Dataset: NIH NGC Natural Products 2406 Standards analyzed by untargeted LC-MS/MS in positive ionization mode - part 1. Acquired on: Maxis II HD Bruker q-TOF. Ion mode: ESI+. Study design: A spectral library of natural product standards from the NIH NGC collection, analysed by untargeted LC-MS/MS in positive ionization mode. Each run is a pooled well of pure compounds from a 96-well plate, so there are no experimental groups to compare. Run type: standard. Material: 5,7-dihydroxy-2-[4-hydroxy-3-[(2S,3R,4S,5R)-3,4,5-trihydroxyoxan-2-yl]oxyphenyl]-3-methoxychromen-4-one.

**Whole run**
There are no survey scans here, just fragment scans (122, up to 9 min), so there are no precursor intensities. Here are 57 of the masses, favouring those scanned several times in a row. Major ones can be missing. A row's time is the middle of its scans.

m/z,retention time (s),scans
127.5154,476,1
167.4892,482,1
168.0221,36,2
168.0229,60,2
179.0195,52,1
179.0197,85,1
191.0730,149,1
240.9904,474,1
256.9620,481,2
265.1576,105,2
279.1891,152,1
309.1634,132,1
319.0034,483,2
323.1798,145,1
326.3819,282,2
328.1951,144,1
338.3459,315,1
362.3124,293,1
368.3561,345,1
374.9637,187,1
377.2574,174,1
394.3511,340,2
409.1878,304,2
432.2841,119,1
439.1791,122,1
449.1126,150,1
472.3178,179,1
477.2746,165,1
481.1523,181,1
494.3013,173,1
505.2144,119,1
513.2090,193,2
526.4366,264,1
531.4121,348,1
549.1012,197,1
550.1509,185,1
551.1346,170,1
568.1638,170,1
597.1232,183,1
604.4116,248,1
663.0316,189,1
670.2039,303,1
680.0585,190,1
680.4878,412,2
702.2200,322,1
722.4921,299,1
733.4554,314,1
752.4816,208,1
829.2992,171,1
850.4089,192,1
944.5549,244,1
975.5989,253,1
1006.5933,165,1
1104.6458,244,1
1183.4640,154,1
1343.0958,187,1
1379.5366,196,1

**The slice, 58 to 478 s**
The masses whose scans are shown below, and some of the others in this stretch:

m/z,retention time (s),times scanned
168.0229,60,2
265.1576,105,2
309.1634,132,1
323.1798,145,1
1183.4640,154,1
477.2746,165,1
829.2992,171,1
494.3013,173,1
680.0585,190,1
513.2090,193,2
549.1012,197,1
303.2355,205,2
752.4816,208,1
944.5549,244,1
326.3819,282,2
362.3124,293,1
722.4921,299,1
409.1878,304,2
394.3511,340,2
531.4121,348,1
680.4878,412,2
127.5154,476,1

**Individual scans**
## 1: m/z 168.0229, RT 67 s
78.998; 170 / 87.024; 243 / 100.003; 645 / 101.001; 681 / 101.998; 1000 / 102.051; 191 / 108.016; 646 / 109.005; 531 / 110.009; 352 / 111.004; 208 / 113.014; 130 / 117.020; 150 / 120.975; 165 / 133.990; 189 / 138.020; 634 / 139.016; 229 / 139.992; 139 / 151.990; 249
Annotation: Likely magnesium adduct ion: MgC5H8N2OS+.

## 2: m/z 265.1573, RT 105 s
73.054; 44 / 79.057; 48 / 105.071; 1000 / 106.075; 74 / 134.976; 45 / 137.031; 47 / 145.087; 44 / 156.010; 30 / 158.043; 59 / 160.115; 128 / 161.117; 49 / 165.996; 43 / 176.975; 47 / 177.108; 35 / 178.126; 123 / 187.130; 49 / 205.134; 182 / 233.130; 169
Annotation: Likely Feruloylputrescine, COc1cc(C=CC(=O)NCCCCN)ccc1O (C14H20N2O3, [M+H]+). This scan alone may not settle the call.
Peak formulas, by exact mass:
  m/z 105.071 C8H9+ (C6H12N2O3 lost)
  m/z 145.087 C7H13O3+ (C7H8N2 lost)
  m/z 205.134 C12H17N2O+ (C2H4O2 lost)
  m/z 233.130 C13H17N2O2+ (CH4O lost)
Chance of each structure for C14H20N2O3 [M+H]+:
  Feruloylputrescine, COc1cc(C=CC(=O)NCCCCN)ccc1O: 0.77
  none of these: 0.23

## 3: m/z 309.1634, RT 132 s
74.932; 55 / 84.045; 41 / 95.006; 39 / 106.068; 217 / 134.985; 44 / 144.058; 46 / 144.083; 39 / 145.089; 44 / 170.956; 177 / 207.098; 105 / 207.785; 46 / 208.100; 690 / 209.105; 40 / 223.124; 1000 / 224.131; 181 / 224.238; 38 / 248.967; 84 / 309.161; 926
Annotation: Ion formula probably C19H21N2O2+. This scan alone may not settle the call.
Peak formulas, by exact mass:
  m/z 84.045 C4H6NO+
  m/z 223.124 C15H15N2+ (C4H6O2 lost)
  m/z 309.161 C19H21N2O2+ precursor
Chance of each structure for C19H20N2O2 [M+H]+:
  5-(2-methyl-3-pyridin-3-ylindol-1-yl)pentanoic acid, Cc1c(-c2cccnc2)c2ccccc2n1CCCCC(=O)O: 0.10
  Cc1ccc(-c2nc3ccccc3n2C(C)(C)C(=O)O)cc1C: 0.04
  none of these: 0.86

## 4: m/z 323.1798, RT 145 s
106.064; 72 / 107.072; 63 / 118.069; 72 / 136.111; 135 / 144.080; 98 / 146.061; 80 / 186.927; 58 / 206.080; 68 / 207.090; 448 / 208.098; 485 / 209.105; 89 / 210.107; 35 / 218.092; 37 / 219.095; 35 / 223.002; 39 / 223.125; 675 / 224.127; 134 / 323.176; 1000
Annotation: Ion formula probably C20H23N2O2+.
Peak formulas, by exact mass:
  m/z 106.064 C7H8N+
  m/z 136.111 C9H14N+ (C11H9NO2 lost)
  m/z 144.080 C10H10N+ (C10H13NO2 lost)
  m/z 146.061 C9H8NO+ (C11H15NO lost)
  m/z 207.090 C14H11N2+ (C6H12O2 lost)
  m/z 223.125 C15H15N2+ (C5H8O2 lost)
  m/z 323.176 C20H23N2O2+ precursor
Chance of each structure for C20H22N2O2 [M+H]+:
  Cc1c(-c2cccnc2)c2ccccc2n1CCCCCC(=O)O (in silico): 0.17
  none of these: 0.83

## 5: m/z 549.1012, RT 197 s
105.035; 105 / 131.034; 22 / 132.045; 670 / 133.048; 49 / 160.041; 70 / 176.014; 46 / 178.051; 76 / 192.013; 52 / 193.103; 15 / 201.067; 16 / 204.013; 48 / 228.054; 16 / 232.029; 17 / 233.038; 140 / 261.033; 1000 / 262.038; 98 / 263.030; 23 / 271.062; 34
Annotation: Tentatively Aurantioemestrin, COc1ccc(C(=O)OC2C=COC=C3C=C4C(=O)N(C)C(=S)C(=O)N4C32)cc1Oc1cc(C=O)ccc1O or a related isomer (C27H20N2O9S, [M+H]+). Class: Benzene and substituted derivatives.
Peak formulas, by exact mass:
  m/z 105.035 C7H5O+
  m/z 132.045 C8H6NO+
  m/z 160.041 C9H6NO2+
  m/z 178.051 C9H8NO3+
Chance of each structure for C27H20N2O9S [M+H]+:
  Aurantioemestrin, COc1ccc(C(=O)OC2C=COC=C3C=C4C(=O)N(C)C(=S)C(=O)N4C32)cc1Oc1cc(C=O)ccc1O: 0.40
  COc1ccc(C=O)cc1Oc1cc(C(=O)OC2C=COC=C3C=C4C(=O)N(C)C(=S)C(=O)N4C32)ccc1O (in silico): 0.06
  none of these: 0.54

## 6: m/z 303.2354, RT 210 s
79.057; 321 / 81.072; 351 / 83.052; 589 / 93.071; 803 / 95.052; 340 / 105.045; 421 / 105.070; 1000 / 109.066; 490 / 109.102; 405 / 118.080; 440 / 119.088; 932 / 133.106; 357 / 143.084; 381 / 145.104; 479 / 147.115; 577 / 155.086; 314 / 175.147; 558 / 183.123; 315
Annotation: Ion formula probably C20H31O2+. Some main peaks are unassigned, so the spectrum may be mixed.

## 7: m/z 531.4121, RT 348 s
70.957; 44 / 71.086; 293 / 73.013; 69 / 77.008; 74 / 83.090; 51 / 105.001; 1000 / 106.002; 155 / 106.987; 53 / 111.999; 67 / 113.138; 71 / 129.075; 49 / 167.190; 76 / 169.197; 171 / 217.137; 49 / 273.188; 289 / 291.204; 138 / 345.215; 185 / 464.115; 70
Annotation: Ion formula probably C30H59O5S+. This scan alone may not settle the call.
Peak formulas, by exact mass:
  m/z 71.086 C5H11+
  m/z 105.001 C3H5O2S+
  m/z 129.075 C7H13S+
  m/z 169.197 C12H25+
Chance of each structure for C30H58O5S [M+H]+:
  Didodecyl 3,3'-sulphinylbispropionate, CCCCCCCCCCCCOC(=O)CC[S+]([O-])CCC(=O)OCCCCCCCCCCCC: 0.21
  CCCCCCCCCCCCOC(=O)CCSCC(O)C(=O)OCCCCCCCCCCCC: 0.07
  CCCCCCCCCCCCOC(=O)CCSCCC(=O)OCCCCCCC(O)CCCCC: 0.03
  none of these: 0.69

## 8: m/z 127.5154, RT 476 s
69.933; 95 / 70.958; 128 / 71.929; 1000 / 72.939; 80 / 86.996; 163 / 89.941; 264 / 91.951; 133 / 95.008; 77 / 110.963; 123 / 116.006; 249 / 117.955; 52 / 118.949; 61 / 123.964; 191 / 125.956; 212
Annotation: Reads as inorganic or metal-containing ion.

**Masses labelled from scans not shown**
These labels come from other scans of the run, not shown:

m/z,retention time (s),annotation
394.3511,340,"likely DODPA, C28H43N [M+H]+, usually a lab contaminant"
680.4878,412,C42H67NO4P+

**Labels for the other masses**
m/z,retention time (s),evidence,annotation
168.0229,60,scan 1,probably a magnesium adduct ion
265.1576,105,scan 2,"likely Feruloylputrescine, C14H20N2O3 [M+H]+"
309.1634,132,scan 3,tentatively C19H21N2O2+
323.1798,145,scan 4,tentatively C20H23N2O2+
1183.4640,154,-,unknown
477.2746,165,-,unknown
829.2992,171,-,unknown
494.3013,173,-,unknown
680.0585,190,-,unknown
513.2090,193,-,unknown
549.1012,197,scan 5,"tentatively Aurantioemestrin or an isomer, C27H20N2O9S [M+H]+"
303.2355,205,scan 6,tentatively C20H31O2+ (the spectrum may be mixed)
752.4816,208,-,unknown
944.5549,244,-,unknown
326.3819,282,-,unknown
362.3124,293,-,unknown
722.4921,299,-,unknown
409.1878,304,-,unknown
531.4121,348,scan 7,tentatively C30H59O5S+
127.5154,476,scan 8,probably an inorganic or metal-containing ion